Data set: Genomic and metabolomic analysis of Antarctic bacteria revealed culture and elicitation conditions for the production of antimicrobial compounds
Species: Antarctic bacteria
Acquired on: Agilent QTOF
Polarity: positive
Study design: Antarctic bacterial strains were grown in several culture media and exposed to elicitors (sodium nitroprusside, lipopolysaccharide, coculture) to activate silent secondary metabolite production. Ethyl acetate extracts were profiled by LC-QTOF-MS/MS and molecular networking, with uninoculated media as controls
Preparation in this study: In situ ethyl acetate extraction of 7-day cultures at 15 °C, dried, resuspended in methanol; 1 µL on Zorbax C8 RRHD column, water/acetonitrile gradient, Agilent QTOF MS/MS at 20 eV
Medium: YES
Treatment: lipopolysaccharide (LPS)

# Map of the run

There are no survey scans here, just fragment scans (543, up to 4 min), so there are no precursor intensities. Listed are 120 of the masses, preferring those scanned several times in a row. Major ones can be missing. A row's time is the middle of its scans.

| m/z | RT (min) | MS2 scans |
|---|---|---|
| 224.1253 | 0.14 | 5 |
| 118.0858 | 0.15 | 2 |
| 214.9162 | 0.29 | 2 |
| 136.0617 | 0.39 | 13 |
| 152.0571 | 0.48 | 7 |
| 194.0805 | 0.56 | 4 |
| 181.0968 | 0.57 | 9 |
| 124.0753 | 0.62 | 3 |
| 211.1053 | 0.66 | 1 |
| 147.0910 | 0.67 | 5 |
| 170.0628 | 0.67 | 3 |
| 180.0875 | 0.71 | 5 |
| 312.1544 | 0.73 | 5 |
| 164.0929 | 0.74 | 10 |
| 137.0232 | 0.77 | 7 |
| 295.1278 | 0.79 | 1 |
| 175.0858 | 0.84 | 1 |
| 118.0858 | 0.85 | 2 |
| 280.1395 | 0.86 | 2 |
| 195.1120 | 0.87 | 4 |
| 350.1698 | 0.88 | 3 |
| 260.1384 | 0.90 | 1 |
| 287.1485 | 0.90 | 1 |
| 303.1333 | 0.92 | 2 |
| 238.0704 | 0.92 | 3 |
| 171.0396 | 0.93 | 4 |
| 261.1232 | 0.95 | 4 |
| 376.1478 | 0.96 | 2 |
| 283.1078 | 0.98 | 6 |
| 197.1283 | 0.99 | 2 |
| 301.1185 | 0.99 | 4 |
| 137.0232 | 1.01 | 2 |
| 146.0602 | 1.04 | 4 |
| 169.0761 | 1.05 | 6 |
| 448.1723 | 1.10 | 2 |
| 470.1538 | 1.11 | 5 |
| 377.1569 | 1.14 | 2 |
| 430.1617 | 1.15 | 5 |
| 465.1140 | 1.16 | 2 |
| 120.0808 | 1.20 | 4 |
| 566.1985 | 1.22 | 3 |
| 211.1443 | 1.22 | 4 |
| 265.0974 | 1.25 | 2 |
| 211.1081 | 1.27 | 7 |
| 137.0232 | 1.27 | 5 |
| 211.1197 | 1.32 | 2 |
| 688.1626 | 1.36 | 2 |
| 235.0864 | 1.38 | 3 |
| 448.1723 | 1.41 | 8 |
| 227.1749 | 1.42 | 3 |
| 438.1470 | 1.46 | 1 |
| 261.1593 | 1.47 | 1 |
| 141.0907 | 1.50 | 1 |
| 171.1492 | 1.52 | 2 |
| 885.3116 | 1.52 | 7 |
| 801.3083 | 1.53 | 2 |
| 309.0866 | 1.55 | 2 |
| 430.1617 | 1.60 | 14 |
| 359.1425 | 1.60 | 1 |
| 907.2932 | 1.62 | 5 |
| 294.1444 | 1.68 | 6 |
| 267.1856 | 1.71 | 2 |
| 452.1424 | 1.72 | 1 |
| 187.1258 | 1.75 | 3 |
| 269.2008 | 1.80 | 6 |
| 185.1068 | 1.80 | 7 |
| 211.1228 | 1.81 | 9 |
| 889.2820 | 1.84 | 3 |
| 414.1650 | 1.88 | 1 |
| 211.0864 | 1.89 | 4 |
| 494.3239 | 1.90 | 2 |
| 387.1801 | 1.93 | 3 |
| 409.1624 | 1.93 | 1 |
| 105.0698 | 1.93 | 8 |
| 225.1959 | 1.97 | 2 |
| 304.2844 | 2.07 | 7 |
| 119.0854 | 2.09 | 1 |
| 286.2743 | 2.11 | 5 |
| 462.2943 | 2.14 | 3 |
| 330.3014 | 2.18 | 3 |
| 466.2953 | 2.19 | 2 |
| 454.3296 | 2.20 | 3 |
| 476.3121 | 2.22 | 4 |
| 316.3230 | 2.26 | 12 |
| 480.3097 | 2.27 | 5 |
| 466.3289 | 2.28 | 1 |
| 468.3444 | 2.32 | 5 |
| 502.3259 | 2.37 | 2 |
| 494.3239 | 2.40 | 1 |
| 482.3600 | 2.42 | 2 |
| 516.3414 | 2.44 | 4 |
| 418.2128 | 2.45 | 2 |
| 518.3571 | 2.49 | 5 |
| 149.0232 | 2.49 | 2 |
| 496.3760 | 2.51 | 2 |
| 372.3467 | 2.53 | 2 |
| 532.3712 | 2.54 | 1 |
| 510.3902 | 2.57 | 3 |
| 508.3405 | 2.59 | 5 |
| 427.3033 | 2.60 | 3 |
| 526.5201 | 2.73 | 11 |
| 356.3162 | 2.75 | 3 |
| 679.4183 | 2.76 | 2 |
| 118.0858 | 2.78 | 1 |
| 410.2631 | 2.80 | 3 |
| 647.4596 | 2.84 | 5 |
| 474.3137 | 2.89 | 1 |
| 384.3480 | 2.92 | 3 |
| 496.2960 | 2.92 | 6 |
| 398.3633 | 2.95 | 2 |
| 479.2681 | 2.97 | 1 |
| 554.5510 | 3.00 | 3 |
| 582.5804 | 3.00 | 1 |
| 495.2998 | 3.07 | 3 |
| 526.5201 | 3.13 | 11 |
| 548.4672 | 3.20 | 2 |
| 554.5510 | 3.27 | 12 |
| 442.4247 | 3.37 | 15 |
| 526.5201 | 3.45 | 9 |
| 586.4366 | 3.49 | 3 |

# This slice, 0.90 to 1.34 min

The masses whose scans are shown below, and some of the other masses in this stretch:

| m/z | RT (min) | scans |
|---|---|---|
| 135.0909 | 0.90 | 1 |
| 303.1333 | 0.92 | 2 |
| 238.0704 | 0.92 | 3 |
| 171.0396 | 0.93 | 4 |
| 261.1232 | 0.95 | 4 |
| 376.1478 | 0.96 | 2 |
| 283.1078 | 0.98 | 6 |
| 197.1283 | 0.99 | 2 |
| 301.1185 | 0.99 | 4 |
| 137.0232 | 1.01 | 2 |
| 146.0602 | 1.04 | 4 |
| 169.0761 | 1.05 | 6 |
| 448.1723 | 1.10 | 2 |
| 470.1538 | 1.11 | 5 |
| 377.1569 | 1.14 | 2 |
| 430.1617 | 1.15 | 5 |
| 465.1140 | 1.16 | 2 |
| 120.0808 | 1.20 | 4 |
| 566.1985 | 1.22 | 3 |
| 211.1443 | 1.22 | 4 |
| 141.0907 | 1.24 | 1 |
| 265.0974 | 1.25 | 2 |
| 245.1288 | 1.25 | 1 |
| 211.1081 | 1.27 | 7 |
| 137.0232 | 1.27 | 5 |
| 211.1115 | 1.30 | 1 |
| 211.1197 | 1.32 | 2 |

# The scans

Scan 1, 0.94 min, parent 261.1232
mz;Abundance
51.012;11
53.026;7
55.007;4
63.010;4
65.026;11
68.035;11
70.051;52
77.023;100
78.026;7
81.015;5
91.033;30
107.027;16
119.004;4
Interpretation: [M+H]+ of C14H16N2O3; probably cyclo(tyrosyl-prolyl), O=C1NC(Cc2ccc(O)cc2)C(=O)N2CCCC12 or a near isomer. This scan alone may not settle the call.
Fragment ions: 77.023 C2H5O3+

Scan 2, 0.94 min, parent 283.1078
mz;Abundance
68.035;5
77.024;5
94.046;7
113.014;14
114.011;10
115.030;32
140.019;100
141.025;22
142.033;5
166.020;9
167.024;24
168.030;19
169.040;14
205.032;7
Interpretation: Ion formula C16H15N2O3+; adduct and structure open. This scan alone may not settle the call. Much of the strong signal is not assigned to this ion.

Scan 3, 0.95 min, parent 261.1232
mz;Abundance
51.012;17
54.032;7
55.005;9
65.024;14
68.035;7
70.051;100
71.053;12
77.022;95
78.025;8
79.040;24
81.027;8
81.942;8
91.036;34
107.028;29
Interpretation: [M+H]+ of C14H16N2O3; a weak lead is cyclo(tyrosyl-prolyl), O=C1NC(Cc2ccc(O)cc2)C(=O)N2CCCC12 or something close to it. Likely class: Carboxylic acids and derivatives. This scan alone may not settle the call.
Fragment ions: 77.022 C2H5O3+; 65.024 CH5O3+; 54.032 C3H4N+

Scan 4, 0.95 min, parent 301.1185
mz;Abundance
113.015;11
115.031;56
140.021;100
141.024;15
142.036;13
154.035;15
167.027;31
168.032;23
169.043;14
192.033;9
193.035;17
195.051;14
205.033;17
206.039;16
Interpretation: Ion formula C16H17N2O4+; adduct and structure open. This scan alone may not settle the call. Much of the strong signal is not assigned to this ion.

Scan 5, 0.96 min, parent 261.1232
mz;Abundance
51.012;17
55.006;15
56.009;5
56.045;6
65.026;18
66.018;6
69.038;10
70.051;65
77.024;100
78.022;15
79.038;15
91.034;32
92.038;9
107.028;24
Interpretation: [M+H]+ of C14H16N2O3; probably cyclo(tyrosyl-prolyl), O=C1NC(Cc2ccc(O)cc2)C(=O)N2CCCC12 or a near isomer. This scan alone may not settle the call.
Fragment ions: 79.038 C2H7O3+; 77.024 C2H5O3+

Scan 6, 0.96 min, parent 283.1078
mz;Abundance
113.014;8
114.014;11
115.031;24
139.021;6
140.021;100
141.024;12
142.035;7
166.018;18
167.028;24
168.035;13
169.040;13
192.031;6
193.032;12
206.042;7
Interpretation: Ion C16H15N2O3+, likely [M+H]+ of C16H14N2O3; structure open. This scan alone may not settle the call.

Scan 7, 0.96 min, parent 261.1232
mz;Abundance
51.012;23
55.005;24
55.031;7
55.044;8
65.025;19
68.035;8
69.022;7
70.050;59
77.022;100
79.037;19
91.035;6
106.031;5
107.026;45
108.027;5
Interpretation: [M+H]+ of C14H16N2O3; a weak lead is cyclo(tyrosyl-prolyl), O=C1NC(Cc2ccc(O)cc2)C(=O)N2CCCC12 or something close to it. This scan alone may not settle the call.
Fragment ions: 77.022 C2H5O3+

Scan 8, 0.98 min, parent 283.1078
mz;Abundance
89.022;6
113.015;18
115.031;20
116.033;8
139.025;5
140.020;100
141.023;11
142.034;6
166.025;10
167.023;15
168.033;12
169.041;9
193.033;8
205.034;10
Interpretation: Ion C16H15N2O3+, likely [M+H]+ of C16H14N2O3; structure open. Likely class: Harmala alkaloids. This scan alone may not settle the call.
Fragment ions: 89.022 C3H5O3+

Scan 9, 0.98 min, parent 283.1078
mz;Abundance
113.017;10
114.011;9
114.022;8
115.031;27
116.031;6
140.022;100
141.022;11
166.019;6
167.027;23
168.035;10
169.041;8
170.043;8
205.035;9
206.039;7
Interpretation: Ion C16H15N2O3+, likely [M+H]+ of C16H14N2O3; structure open. This scan alone may not settle the call.

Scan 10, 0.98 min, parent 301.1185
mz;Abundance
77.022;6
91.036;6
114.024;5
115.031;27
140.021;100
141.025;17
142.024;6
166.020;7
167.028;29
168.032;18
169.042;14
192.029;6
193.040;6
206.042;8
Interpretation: Ion C16H17N2O4+, likely [M+H]+ of C16H16N2O4; structure open. Likely class: Harmala alkaloids. This scan alone may not settle the call.
Fragment ions: 206.042 C10H8NO4+ (C6H9N lost); 192.029 C9H6NO4+; 77.022 C2H5O3+
Candidates for C16H16N2O4 [M+H]+, with the chance of each: 42% 3,4,5-trihydroxy-1-(9H-pyrido[3,4-b]indol-1-yl)pentan-1-one, O=C(CC(O)C(O)CO)c1nccc2c1[nH]c1ccccc12; 58% something else

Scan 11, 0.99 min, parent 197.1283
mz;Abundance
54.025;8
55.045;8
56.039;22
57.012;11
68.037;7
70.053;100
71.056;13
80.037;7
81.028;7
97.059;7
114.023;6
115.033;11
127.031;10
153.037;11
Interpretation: Tentative composition C10H17N2O2+. This scan alone may not settle the call.
Candidates for C10H16N2O2 [M+H]+, with the chance of each: 13% 2-(pyrrolidine-1-carbonyl)pyrrolidine-1-carbaldehyde, O=CN1CCCC1C(=O)N1CCCC1; 87% something else

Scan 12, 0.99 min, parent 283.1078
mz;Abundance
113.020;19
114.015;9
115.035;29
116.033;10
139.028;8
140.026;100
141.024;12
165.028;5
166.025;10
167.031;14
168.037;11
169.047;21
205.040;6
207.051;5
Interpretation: Ion C16H15N2O3+, likely [M+H]+ of C16H14N2O3; structure open. Likely class: Harmala alkaloids. This scan alone may not settle the call.
Fragment ions: 165.028 C7H5N2O3+; 116.033 C4H6NO3+

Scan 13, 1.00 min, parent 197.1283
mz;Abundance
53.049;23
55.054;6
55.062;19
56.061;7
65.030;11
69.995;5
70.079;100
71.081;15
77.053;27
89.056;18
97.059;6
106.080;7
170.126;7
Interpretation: Tentative composition C10H17N2O2+. This scan alone may not settle the call.

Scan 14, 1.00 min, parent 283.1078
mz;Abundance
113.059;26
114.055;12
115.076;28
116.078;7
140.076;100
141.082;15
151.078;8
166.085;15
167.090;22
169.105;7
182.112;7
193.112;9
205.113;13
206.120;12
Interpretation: Ion formula C16H15N2O3+; adduct and structure open. This scan alone may not settle the call. Much of the strong signal is not assigned to this ion.

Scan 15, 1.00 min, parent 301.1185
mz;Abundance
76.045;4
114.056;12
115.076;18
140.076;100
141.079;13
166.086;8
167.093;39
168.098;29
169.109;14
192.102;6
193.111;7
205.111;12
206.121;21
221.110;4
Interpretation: Ion formula C16H17N2O4+; adduct and structure open. This scan alone may not settle the call. Much of the strong signal is not assigned to this ion.

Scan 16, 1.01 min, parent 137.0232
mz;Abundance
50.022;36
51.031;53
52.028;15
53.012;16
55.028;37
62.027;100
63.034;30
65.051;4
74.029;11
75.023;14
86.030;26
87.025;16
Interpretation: Ion formula C7H5O3+; adduct and structure open. This scan alone may not settle the call. Much of the strong signal is not assigned to this ion.

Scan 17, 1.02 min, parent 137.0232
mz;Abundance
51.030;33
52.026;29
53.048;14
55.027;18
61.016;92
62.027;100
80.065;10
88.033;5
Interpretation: Ion formula C7H5O3+; adduct and structure open. This scan alone may not settle the call. Much of the strong signal is not assigned to this ion.

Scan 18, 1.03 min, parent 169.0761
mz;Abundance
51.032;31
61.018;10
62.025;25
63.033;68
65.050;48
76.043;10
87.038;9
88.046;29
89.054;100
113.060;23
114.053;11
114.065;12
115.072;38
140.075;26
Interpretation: Ion formula C11H9N2+; adduct and structure open. This scan alone may not settle the call. Much of the strong signal is not assigned to this ion.

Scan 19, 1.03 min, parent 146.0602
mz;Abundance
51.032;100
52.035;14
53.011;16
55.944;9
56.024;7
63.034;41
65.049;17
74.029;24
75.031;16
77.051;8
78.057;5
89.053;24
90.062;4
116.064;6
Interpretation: Ion formula C9H8NO+; adduct and structure open. This scan alone may not settle the call. Much of the strong signal is not assigned to this ion.

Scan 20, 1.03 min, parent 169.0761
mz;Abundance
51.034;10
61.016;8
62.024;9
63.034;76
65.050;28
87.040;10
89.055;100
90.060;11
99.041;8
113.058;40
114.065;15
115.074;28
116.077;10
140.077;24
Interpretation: Ion formula C11H9N2+; adduct and structure open. This scan alone may not settle the call. Much of the strong signal is not assigned to this ion.

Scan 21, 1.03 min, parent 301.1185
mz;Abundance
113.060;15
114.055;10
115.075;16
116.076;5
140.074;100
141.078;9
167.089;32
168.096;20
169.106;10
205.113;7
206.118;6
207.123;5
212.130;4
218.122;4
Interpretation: Ion formula C16H17N2O4+; adduct and structure open. This scan alone may not settle the call. Much of the strong signal is not assigned to this ion.

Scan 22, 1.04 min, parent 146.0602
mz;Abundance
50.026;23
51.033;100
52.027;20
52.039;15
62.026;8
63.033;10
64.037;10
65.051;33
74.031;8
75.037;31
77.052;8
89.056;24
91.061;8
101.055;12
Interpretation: Ion formula C9H8NO+; adduct and structure open. This scan alone may not settle the call. Much of the strong signal is not assigned to this ion.

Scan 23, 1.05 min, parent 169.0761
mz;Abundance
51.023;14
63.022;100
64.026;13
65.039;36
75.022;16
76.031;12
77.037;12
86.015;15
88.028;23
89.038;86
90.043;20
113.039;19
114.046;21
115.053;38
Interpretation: Tentatively Norharman, c1ccc2c(c1)[nH]c1cnccc12 (C11H8N2, [M+H]+).
Fragment ions: 115.053 C9H7+ (C2H2N2 lost); 113.039 C9H5+ (C2H4N2 lost); 89.038 C7H5+ (C4H4N2 lost); 65.039 C5H5+; 63.022 C5H3+; 51.023 C4H3+
Candidates for C11H8N2 [M+H]+, with the chance of each: 53% Norharman, c1ccc2c(c1)[nH]c1cnccc12; 4% C1=Cc2c[nH]c3cccc(c23)C=N1; 43% something else

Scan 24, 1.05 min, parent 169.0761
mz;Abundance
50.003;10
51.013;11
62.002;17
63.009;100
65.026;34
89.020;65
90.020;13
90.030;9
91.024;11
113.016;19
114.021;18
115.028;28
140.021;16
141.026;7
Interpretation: Ion C11H9N2+, likely [M+H]+ of C11H8N2; structure open. This scan alone may not settle the call.
Fragment ions: 62.002 C4N+; 50.003 C3N+
Candidates for C11H8N2 [M+H]+, with the chance of each: 48% Norharman, c1ccc2c(c1)[nH]c1cnccc12; 4% C1=Cc2c[nH]c3cccc(c23)C=N1; 48% something else

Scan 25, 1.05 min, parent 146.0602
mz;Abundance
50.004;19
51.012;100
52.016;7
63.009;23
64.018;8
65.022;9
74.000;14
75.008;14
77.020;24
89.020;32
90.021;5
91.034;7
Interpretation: Tentative composition C9H8NO+. This scan alone may not settle the call. Much of the strong signal is not assigned to this ion.

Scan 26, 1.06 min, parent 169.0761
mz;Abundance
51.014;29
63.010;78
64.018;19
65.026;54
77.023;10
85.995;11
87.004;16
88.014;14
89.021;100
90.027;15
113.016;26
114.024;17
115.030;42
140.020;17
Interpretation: Ion formula C11H9N2+; adduct and structure open. This scan alone may not settle the call. Much of the strong signal is not assigned to this ion.

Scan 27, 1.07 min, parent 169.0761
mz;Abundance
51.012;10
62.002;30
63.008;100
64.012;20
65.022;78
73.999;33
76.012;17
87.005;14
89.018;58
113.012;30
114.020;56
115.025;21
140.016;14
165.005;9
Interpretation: Ion formula C11H9N2+; adduct and structure open. This scan alone may not settle the call. Much of the strong signal is not assigned to this ion.

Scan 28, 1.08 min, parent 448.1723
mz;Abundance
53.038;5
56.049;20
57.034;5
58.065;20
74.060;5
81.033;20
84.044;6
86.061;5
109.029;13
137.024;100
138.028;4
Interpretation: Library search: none. Formula: undetermined. Small ions: 58.065 C3H8N+, 56.049 C3H6N+.

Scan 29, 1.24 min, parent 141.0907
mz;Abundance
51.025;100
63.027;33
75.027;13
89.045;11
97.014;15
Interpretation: Tentative composition C8H13O2+. Much of the strong signal is not assigned to this ion.

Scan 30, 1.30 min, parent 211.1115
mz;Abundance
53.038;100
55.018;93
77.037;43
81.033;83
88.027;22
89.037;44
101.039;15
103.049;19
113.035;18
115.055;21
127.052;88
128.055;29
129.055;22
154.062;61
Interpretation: Tentative composition C15H15O+.
Fragment ions: 115.055 C9H7+ (C6H8O lost); 101.039 C8H5+; 89.037 C7H5+; 81.033 C5H5O+; 77.037 C6H5+; 55.018 C3H3O+; 53.038 C4H5+

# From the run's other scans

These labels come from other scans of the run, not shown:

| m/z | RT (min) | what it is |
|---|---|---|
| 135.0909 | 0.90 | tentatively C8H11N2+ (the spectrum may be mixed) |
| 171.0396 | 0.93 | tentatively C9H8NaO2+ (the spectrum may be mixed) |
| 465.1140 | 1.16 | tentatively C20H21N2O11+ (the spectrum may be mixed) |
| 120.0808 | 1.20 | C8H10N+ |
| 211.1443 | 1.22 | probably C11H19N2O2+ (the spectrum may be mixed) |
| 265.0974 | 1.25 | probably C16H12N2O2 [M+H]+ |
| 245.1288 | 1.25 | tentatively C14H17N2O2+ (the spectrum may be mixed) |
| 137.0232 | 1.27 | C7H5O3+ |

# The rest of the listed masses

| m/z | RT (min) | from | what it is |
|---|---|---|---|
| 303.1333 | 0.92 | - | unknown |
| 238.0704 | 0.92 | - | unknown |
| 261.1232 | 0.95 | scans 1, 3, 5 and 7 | likely cyclo(tyrosyl-prolyl) or an isomer, C14H16N2O3 [M+H]+ |
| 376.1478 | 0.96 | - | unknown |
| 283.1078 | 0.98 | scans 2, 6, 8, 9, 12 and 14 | probably C16H14N2O3 [M+H]+ |
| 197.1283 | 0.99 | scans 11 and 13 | tentatively C10H17N2O2+ |
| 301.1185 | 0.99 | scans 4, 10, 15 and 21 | probably C16H16N2O4 [M+H]+ |
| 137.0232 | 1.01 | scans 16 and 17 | probably C7H5O3+ (the spectrum may be mixed) |
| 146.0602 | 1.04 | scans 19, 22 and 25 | probably C9H8NO+ (the spectrum may be mixed) |
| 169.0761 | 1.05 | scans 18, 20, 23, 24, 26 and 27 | tentatively Norharman, C11H8N2 [M+H]+ |
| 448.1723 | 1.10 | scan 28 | unknown |
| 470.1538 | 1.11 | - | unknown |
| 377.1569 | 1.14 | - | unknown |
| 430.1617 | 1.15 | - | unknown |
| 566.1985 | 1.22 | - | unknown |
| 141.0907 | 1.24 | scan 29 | tentatively C8H13O2+ (the spectrum may be mixed) |
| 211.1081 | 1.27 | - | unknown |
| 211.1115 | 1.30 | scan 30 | tentatively C15H15O+ |
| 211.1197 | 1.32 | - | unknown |